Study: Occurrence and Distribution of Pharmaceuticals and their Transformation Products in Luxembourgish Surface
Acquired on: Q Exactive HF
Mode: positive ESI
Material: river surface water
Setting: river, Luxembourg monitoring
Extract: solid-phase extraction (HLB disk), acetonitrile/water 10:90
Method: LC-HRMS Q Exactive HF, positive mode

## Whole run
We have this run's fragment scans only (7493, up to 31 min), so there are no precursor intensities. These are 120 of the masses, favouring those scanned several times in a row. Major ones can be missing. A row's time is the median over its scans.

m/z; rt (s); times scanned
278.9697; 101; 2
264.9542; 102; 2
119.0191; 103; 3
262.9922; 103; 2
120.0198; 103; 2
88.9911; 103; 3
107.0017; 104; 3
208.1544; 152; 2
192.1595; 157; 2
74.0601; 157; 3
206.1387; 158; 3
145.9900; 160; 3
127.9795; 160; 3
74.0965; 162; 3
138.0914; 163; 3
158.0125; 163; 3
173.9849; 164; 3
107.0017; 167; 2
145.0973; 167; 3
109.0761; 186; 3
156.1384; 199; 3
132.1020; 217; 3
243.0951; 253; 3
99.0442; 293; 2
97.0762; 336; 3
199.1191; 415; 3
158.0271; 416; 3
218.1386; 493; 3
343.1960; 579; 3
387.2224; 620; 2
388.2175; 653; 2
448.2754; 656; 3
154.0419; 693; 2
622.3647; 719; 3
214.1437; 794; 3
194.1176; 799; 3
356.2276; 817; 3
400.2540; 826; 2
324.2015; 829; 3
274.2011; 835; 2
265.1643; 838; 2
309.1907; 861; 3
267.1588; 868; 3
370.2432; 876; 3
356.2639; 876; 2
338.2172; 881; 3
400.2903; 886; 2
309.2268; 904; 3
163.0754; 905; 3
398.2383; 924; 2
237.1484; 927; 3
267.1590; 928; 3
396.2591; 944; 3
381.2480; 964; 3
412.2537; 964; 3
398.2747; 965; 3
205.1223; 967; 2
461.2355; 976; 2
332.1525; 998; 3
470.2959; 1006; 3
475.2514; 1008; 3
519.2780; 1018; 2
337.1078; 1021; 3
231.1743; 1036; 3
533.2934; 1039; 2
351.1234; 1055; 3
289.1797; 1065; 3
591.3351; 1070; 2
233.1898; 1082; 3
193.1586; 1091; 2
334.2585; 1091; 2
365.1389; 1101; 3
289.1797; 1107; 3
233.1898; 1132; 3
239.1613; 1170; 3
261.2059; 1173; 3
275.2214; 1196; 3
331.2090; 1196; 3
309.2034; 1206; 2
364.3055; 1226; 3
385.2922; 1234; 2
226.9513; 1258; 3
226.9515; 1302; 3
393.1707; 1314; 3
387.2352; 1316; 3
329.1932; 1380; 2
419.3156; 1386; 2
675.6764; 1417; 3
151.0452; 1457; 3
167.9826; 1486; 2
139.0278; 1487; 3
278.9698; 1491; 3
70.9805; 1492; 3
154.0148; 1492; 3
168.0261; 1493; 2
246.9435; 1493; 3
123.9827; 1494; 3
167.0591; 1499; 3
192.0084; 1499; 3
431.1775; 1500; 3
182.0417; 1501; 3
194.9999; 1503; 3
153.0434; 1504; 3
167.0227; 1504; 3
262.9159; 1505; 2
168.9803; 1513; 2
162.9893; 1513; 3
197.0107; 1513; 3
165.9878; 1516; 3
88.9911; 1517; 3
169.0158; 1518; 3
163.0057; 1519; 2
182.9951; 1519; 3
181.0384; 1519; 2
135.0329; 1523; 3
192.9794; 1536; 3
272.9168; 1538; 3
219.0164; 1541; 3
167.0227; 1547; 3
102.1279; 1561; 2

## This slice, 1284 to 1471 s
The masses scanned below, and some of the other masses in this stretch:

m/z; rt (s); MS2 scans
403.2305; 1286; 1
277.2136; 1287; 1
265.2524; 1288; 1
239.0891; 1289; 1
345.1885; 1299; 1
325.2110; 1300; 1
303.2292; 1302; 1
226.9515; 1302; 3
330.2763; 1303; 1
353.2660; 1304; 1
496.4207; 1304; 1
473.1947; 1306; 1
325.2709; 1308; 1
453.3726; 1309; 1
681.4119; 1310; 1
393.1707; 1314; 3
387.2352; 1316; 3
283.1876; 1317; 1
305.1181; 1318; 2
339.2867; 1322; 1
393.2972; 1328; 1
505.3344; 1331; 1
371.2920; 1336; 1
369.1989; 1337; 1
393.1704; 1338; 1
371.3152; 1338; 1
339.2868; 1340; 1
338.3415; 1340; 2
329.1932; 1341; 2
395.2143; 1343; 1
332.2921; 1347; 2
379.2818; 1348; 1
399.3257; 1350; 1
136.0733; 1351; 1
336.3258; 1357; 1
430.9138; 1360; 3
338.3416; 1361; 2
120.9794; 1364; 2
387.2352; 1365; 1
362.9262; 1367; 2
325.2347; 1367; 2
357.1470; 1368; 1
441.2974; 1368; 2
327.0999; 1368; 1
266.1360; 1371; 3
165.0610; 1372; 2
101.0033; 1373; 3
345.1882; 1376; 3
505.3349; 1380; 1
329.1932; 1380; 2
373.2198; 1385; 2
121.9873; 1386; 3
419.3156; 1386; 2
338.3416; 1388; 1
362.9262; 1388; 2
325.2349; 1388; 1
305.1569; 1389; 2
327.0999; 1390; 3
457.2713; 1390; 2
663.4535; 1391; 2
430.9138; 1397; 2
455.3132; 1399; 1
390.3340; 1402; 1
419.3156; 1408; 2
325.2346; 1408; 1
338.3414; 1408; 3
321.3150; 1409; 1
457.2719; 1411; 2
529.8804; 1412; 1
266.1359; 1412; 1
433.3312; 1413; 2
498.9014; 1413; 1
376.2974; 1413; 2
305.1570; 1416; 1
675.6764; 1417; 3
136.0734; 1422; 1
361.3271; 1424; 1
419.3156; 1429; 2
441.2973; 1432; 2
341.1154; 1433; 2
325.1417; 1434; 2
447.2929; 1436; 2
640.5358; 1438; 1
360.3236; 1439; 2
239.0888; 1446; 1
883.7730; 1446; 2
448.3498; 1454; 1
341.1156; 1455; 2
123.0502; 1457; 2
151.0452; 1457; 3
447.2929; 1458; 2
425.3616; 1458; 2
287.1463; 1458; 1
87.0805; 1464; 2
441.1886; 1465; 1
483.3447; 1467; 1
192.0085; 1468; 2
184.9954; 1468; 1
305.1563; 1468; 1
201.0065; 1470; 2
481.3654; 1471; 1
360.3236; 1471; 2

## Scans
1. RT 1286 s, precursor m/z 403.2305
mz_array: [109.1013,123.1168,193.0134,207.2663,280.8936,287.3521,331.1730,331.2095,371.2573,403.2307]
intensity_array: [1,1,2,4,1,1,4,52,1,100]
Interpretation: Tentative composition C18H36NaO8+.
Fragment ions:
- 331.1730 C14H28NaO7+
- 331.2095 C15H32NaO6+
- 403.2307 C18H36NaO8+ (precursor)
Ranked candidates for C18H36O8 [M+Na]+:
- CC(O)COC(C)COC(C)COC(C)COC(C)COCCC(=O)O (13%)
- CCC(C)COCCOCCOCCOCCOCCOCCC(=O)O (9%)
- CC(O)COC(C)COC(C)COC(C)COC(C)COC(C)C(=O)O (in silico) (8%)
- something else (70%)

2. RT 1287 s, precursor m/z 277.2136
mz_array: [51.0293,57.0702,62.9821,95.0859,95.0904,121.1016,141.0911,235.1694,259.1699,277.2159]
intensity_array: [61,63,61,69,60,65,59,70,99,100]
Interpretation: Tentative composition C16H30NaO2+.

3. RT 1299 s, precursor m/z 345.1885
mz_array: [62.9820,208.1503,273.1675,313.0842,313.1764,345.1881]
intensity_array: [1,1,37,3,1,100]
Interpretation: Tentatively CCCCOCCOCCOCCOCCOCCC(=O)O or a related isomer (C15H30O7, [M+Na]+).
Fragment ions:
- 273.1675 C12H26NaO5+
- 345.1881 C15H30NaO7+ (precursor)
Ranked candidates for C15H30O7 [M+Na]+:
- CCCCOCCOCCOCCOCCOCCC(=O)O (42%)
- CC(O)COC(C)COC(C)COC(C)COCCC(=O)O (4%)
- something else (54%)

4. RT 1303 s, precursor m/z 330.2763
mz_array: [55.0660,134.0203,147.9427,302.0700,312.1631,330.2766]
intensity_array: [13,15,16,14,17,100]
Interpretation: Composition C20H37NNaO+; not identified further. This ion alone may not settle the call.

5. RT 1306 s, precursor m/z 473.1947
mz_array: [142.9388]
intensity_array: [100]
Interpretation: Tentative composition C23H38O4PS2+.

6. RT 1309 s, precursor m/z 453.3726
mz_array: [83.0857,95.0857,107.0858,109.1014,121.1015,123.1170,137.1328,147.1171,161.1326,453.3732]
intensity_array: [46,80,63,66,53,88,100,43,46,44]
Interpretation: Composition C31H49O2+; not identified further.
Fragment ions:
- 83.0857 C6H11+
- 95.0857 C7H11+
- 107.0858 C8H11+
- 109.1014 C8H13+
- 121.1015 C9H13+
- 123.1170 C9H15+
- 137.1328 C10H17+
- 147.1171 C11H15+
- 161.1326 C12H17+
- 453.3732 C31H49O2+ (precursor)

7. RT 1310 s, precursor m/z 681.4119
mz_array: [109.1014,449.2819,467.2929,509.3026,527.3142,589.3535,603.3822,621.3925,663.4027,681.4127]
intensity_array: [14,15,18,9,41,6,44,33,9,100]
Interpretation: Ion C42H58NaO6+, likely [M+Na]+ of C42H58O6; structure open. Class: Prenol lipids.
Fragment ions:
- 109.1014 C8H13+
- 449.2819 C31H38NaO+
- 467.2929 C31H40NaO2+
- 509.3026 C33H42NaO3+
- 621.3925 C40H54NaO4+
- 663.4027 C42H56NaO5+
- 681.4127 C42H58NaO6+ (precursor)

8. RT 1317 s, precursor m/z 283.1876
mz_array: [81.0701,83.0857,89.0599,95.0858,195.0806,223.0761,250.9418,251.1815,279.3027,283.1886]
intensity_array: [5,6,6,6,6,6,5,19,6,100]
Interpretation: By mass alone: 89.0599 C4H9O2+, 83.0857 C6H11+, 81.0701 C6H9+. Often a marker: 89.0599 (polyethylene glycol unit); isomers are possible. Formula: undetermined. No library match.

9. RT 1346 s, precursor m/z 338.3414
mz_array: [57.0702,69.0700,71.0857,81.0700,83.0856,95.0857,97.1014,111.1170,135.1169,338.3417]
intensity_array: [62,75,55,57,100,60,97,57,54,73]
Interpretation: FA 22:1 amide, C22H43NO, [M+H]+ (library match). Belongs to fatty acid amide.
Fragment ions:
- 57.0702 C4H9+
- 69.0700 C5H9+
- 71.0857 C5H11+
- 81.0700 C6H9+
- 83.0856 C6H11+
- 95.0857 C7H11+
- 97.1014 C7H13+
- 111.1170 C8H15+
- 135.1169 C10H15+
- 338.3417 C22H44NO+ (precursor)

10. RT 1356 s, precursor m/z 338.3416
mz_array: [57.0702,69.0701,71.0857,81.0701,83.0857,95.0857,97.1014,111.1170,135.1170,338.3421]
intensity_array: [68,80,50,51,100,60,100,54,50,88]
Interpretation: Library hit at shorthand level: FA 22:1 amide | C22H43NO | [M+H]+. Class: fatty acid amide.
Fragment ions:
- 57.0702 C4H9+
- 69.0701 C5H9+
- 71.0857 C5H11+
- 81.0701 C6H9+
- 83.0857 C6H11+
- 95.0857 C7H11+
- 97.1014 C7H13+
- 111.1170 C8H15+
- 135.1170 C10H15+
- 338.3421 C22H44NO+ (precursor)

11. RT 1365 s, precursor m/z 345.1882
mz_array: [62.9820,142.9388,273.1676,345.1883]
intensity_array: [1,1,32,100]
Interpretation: Ion C15H30NaO7+, likely [M+Na]+ of C15H30O7; structure open.
Fragment ions:
- 273.1676 C12H26NaO5+
- 345.1883 C15H30NaO7+ (precursor)
Ranked candidates for C15H30O7 [M+Na]+:
- CCCCOCCOCCOCCOCCOCCC(=O)O (50%)
- CC(O)COC(C)COC(C)COC(C)COCCC(=O)O (4%)
- something else (46%)

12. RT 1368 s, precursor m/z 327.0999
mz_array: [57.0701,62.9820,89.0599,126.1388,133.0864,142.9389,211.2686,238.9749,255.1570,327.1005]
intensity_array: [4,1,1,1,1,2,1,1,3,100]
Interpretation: By mass alone: 133.0864 C6H13O3+, 89.0599 C4H9O2+, 57.0701 C4H9+. Often a marker: 133.0864 (polyethylene glycol unit), 89.0599 (polyethylene glycol unit); isomers are possible. Formula: undetermined. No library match.

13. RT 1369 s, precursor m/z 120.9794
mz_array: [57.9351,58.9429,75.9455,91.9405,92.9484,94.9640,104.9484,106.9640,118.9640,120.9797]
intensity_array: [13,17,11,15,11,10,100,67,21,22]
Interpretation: Likely inorganic or metal-containing ion.

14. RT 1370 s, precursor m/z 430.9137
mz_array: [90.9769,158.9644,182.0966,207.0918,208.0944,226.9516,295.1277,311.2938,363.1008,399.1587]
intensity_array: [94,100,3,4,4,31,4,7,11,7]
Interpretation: Likely salt cluster ion.

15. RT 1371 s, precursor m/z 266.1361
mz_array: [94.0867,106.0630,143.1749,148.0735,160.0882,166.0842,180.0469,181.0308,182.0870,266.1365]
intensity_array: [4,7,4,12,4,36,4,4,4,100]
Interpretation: Ion C12H21NNaO4+, likely [M+Na]+ of C12H21NO4; structure open.
Fragment ions:
- 106.0630 C5H9NNa+
- 148.0735 C7H11NNaO+
- 160.0882 C11H12O+•
- 166.0842 C7H13NNaO2+
- 266.1365 C12H21NNaO4+ (precursor)
Ranked candidates for C12H21NO4 [M+Na]+:
- CC(C)(C)OC(=O)N1CCCCC1CC(=O)O (26%)
- CC(C)(C)OC(=O)NC1CCCCC1C(=O)O (6%)
- CC(C)(C)OC(=O)N1CCCC(CC(=O)O)C1 (3%)
- something else (65%)

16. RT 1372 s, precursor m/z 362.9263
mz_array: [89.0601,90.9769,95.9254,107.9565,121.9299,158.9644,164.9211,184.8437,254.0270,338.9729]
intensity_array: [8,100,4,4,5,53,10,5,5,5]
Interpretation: Likely salt cluster ion.

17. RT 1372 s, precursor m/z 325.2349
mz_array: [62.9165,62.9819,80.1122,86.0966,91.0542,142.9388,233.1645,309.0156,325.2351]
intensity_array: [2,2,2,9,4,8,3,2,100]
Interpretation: By mass alone: 91.0542 C7H7+, 86.0966 C5H12N+. Often a marker: 91.0542 (benzyl or tropylium), 86.0966 (leucine or isoleucine immonium); isomers are possible. Formula: undetermined. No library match.

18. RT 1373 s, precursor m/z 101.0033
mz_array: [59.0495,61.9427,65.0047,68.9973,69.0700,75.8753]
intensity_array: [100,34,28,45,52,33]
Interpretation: Composition C2H6NaOS+; not identified further. This ion alone may not settle the call.

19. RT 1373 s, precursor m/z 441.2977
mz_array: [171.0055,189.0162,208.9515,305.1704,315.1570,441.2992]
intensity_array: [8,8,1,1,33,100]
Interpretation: Tentatively Diisononyl phthalate, CC(C)CCCCCCOC(=O)c1ccccc1C(=O)OCCCCCCC(C)C or a related isomer (C26H42O4, [M+Na]+). Class: Benzene and substituted derivatives.
Fragment ions:
- 189.0162 C8H6NaO4+
- 315.1570 C17H24NaO4+
- 441.2992 C26H42NaO4+ (precursor)

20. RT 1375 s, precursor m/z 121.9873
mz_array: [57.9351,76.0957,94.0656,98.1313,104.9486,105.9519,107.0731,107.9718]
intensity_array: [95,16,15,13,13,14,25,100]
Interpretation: Likely inorganic or metal-containing ion.

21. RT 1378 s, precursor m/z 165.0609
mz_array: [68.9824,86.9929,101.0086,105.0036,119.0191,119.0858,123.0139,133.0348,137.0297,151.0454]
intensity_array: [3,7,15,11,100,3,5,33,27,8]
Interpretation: Likely magnesium adduct ion: MgC4H13O5+.

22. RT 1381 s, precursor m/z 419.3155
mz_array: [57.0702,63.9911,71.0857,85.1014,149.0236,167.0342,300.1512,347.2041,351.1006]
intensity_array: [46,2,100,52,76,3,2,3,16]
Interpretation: Ranked ion formulas (unconfirmed): C26H43O4+, score 0.86. Under C26H43O4+: fragment formulas: 149.0236 C8H5O3+, 85.1014 C6H13+, 71.0857 C5H11+, 57.0702 C4H9+. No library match.

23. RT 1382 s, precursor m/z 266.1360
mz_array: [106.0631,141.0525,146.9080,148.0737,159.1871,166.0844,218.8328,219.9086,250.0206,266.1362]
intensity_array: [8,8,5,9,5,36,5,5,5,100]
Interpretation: Tentative composition C12H21NNaO4+. A better scan would help confirm this.
Fragment ions:
- 106.0631 C5H9NNa+
- 141.0525 C5H10NaO3+
- 148.0737 C7H11NNaO+
- 166.0844 C7H13NNaO2+
- 266.1362 C12H21NNaO4+ (precursor)
Ranked candidates for C12H21NO4 [M+Na]+:
- CC(C)(C)OC(=O)N1CCCCC1CC(=O)O (19%)
- CC(C)(C)OC(=O)NC1CCCCC1C(=O)O (4%)
- CC(C)(C)OC(=O)N1CCCC(CC(=O)O)C1 (3%)
- something else (74%)

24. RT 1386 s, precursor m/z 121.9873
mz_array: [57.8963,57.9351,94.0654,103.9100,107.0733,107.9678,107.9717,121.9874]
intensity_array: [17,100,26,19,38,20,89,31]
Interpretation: Likely inorganic or metal-containing ion.

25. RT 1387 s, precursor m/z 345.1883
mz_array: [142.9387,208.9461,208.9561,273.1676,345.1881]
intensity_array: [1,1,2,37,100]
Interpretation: Ion C15H30NaO7+, likely [M+Na]+ of C15H30O7; structure open. A better scan would help confirm this.
Fragment ions:
- 273.1676 C12H26NaO5+
- 345.1881 C15H30NaO7+ (precursor)
Ranked candidates for C15H30O7 [M+Na]+:
- CCCCOCCOCCOCCOCCOCCC(=O)O (45%)
- CC(O)COC(C)COC(C)COC(C)COCCC(=O)O (3%)
- something else (52%)

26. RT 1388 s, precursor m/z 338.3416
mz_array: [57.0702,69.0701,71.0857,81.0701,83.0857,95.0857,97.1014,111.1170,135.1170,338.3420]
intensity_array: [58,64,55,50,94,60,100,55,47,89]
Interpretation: Ion C22H44NO+, likely [M+H]+ of C22H43NO; structure open. Class: Fatty Acyls.
Fragment ions:
- 57.0702 C4H9+
- 69.0701 C5H9+
- 71.0857 C5H11+
- 81.0701 C6H9+
- 83.0857 C6H11+
- 95.0857 C7H11+
- 97.1014 C7H13+
- 111.1170 C8H15+
- 135.1170 C10H15+
- 338.3420 C22H44NO+ (precursor)

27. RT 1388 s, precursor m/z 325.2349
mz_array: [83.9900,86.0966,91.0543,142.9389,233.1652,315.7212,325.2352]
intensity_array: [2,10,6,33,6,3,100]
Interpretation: By mass alone: 91.0543 C7H7+, 86.0966 C5H12N+. Often a marker: 91.0543 (benzyl or tropylium), 86.0966 (leucine or isoleucine immonium); isomers are possible. Formula: undetermined. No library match.

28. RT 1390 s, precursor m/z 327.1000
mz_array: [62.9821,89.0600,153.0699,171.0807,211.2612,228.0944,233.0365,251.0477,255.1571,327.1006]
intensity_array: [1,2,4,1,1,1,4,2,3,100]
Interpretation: By mass alone: 89.0600 C4H9O2+. Often a marker: 89.0600 (polyethylene glycol unit); isomers are possible. Formula: undetermined. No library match.

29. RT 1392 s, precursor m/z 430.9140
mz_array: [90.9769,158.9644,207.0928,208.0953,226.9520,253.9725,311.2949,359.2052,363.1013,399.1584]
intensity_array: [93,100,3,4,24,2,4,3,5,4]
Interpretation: Likely salt cluster ion.

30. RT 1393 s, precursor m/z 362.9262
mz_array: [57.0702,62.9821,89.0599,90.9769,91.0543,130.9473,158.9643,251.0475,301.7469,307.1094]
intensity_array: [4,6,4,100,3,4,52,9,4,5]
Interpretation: Likely salt cluster ion.

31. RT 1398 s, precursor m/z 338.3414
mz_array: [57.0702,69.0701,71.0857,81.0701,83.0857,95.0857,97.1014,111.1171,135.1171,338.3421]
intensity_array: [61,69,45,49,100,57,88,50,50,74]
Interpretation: Ion C22H44NO+, likely [M+H]+ of C22H43NO; structure open. Class: Fatty Acyls.
Fragment ions:
- 57.0702 C4H9+
- 69.0701 C5H9+
- 71.0857 C5H11+
- 81.0701 C6H9+
- 83.0857 C6H11+
- 95.0857 C7H11+
- 97.1014 C7H13+
- 111.1171 C8H15+
- 135.1171 C10H15+
- 338.3421 C22H44NO+ (precursor)

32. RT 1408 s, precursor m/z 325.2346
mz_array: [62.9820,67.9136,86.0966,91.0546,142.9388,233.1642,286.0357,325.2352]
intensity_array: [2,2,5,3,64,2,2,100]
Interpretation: By mass alone: 91.0546 C7H7+, 86.0966 C5H12N+. Formula: undetermined. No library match.

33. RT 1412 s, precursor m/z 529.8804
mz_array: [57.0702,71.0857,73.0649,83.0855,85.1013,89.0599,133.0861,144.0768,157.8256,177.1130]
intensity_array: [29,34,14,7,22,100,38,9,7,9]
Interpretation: By mass alone: 144.0768 C5H10N3O2+, 133.0861 C6H13O3+, 89.0599 C4H9O2+, 85.1013 C6H13+, 83.0855 C6H11+, 73.0649 C4H9O+, 71.0857 C5H11+, 57.0702 C4H9+. Often a marker: 133.0861 (polyethylene glycol unit), 89.0599 (polyethylene glycol unit); isomers are possible. Formula: undetermined. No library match.

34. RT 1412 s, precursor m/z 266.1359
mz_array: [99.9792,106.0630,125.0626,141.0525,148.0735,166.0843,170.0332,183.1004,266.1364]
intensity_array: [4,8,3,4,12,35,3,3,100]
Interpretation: Tentatively Icaridin acid, CCC(C)OC(=O)N1CCCCC1CC(=O)O or a related isomer (C12H21NO4, [M+Na]+).
Fragment ions:
- 99.9792 C3O4+•
- 106.0630 C5H9NNa+
- 141.0525 C5H10NaO3+
- 148.0735 C7H11NNaO+
- 166.0843 C7H13NNaO2+
- 183.1004 C8H16NaO3+
- 266.1364 C12H21NNaO4+ (precursor)

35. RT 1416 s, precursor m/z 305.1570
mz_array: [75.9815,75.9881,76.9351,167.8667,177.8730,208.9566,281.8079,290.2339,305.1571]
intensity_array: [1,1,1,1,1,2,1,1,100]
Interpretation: Tentative composition C12H26NaO7+. This ion alone may not settle the call.

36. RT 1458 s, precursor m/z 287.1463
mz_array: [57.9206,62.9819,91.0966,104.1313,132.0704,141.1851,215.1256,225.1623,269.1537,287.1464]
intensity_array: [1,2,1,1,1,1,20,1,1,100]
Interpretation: Ion C12H24NaO6+, likely [M+Na]+ of C12H24O6; structure open.
Fragment ions:
- 215.1256 C9H20NaO4+
- 287.1464 C12H24NaO6+ (precursor)

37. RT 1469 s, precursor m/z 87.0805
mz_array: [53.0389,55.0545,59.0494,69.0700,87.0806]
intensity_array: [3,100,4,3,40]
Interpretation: Ion C5H11O+, likely [M+H]+ of C5H10O; structure open. Class: Organooxygen compounds.
Fragment ions:
- 55.0545 C4H7+
- 59.0494 C3H7O+
- 87.0806 C5H11O+ (precursor)
Ranked candidates for C5H10O [M+H]+:
- Pentanal, CCCCC=O (6%)
- 2-Pentanone, CCCC(C)=O (5%)
- Isovaleraldehyde, CC(C)CC=O (5%)
- something else (84%)

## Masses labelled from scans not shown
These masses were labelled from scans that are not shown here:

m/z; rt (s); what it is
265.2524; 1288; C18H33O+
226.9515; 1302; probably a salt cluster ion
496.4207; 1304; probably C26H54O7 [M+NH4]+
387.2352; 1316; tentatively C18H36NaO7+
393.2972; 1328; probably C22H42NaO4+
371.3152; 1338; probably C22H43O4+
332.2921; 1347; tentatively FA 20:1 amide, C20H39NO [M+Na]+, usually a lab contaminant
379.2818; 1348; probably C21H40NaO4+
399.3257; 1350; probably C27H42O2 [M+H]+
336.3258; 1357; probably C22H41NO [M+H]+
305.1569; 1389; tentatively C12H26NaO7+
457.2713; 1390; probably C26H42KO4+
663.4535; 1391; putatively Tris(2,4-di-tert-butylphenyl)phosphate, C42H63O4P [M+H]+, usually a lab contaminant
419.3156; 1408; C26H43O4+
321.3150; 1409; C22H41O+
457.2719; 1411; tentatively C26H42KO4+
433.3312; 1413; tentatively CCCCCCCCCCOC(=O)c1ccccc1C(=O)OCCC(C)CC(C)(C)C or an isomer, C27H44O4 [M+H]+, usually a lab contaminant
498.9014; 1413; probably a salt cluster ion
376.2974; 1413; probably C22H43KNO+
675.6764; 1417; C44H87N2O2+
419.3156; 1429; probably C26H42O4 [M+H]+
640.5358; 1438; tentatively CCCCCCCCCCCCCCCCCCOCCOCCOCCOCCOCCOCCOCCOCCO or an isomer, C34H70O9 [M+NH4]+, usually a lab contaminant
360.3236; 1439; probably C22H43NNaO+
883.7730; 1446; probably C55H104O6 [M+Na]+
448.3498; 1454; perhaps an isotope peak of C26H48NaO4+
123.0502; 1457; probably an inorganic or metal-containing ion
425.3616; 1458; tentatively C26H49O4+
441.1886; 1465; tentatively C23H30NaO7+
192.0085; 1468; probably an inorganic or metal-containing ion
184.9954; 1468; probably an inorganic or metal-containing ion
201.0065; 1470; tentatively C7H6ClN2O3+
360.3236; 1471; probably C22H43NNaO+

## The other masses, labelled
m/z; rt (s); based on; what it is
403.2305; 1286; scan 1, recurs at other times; tentatively C18H36NaO8+ (perhaps background, or a peak's tail)
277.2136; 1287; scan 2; tentatively C16H30NaO2+
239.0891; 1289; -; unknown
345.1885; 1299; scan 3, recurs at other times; tentatively CCCCOCCOCCOCCOCCOCCC(=O)O or an isomer, C15H30O7 [M+Na]+, usually a lab contaminant (perhaps background, or a peak's tail)
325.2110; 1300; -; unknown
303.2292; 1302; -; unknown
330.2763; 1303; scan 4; probably C20H37NNaO+
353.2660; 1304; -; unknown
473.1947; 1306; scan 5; tentatively C23H38O4PS2+
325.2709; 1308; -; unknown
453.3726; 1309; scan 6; C31H49O2+
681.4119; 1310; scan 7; probably C42H58O6 [M+Na]+
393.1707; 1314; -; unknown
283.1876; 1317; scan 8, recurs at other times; unknown (perhaps background, or a peak's tail)
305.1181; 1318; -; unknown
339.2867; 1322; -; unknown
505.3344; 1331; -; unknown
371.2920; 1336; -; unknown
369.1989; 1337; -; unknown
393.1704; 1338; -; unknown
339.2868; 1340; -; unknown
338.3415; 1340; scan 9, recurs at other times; putatively FA 22:1 amide, C22H43NO [M+H]+, usually a lab contaminant (perhaps background, or a peak's tail)
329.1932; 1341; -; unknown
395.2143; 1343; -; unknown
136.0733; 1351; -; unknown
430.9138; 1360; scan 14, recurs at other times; probably a salt cluster ion (perhaps background, or a peak's tail)
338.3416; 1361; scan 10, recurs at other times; putatively FA 22:1 amide, C22H43NO [M+H]+, usually a lab contaminant (perhaps background, or a peak's tail)
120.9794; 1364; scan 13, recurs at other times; probably an inorganic or metal-containing ion (perhaps background, or a peak's tail)
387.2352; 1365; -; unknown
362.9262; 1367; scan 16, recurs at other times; probably a salt cluster ion (perhaps background, or a peak's tail)
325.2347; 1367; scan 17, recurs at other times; unknown (perhaps background, or a peak's tail)
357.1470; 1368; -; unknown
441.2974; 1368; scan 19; tentatively Diisononyl phthalate or an isomer, C26H42O4 [M+Na]+, usually a lab contaminant
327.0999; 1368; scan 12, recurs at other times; unknown (perhaps background, or a peak's tail)
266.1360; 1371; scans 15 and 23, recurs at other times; probably C12H21NO4 [M+Na]+ (perhaps background, or a peak's tail)
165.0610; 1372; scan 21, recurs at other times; probably a magnesium adduct ion (perhaps background, or a peak's tail)
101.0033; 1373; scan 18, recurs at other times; probably C2H6NaOS+ (perhaps background, or a peak's tail)
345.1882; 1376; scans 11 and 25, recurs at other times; probably C15H30O7 [M+Na]+ (perhaps background, or a peak's tail)
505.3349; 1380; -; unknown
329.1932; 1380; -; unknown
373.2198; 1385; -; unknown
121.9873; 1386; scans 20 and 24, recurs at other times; probably an inorganic or metal-containing ion (perhaps background, or a peak's tail)
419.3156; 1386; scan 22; unknown
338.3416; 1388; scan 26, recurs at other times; probably C22H43NO [M+H]+ (perhaps background, or a peak's tail)
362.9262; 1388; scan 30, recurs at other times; probably a salt cluster ion (perhaps background, or a peak's tail)
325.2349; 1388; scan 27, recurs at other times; unknown (perhaps background, or a peak's tail)
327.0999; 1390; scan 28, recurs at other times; unknown (perhaps background, or a peak's tail)
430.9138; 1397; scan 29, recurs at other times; probably a salt cluster ion (perhaps background, or a peak's tail)
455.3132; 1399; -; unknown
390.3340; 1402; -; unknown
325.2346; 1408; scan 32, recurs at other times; unknown (perhaps background, or a peak's tail)
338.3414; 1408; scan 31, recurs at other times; probably C22H43NO [M+H]+ (perhaps background, or a peak's tail)
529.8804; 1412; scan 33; unknown
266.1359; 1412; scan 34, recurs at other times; tentatively Icaridin acid or an isomer, C12H21NO4 [M+Na]+ (perhaps background, or a peak's tail)
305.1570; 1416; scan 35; tentatively C12H26NaO7+
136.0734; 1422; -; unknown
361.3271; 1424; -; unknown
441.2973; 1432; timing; probably [M+Na]+ of the molecule that gives 419.3156 (C26H42O4)
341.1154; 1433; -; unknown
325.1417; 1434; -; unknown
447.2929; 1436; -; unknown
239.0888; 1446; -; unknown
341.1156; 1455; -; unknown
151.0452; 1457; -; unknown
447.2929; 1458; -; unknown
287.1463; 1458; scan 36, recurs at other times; probably C12H24O6 [M+Na]+ (perhaps background, or a peak's tail)
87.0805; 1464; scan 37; probably C5H10O [M+H]+
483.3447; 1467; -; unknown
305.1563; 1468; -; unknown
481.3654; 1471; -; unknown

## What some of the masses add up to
- At 1429 s, 2 masses probably come from one molecule, C26H42O4: 419.3156 [M+H]+ and 441.2973 [M+Na]+.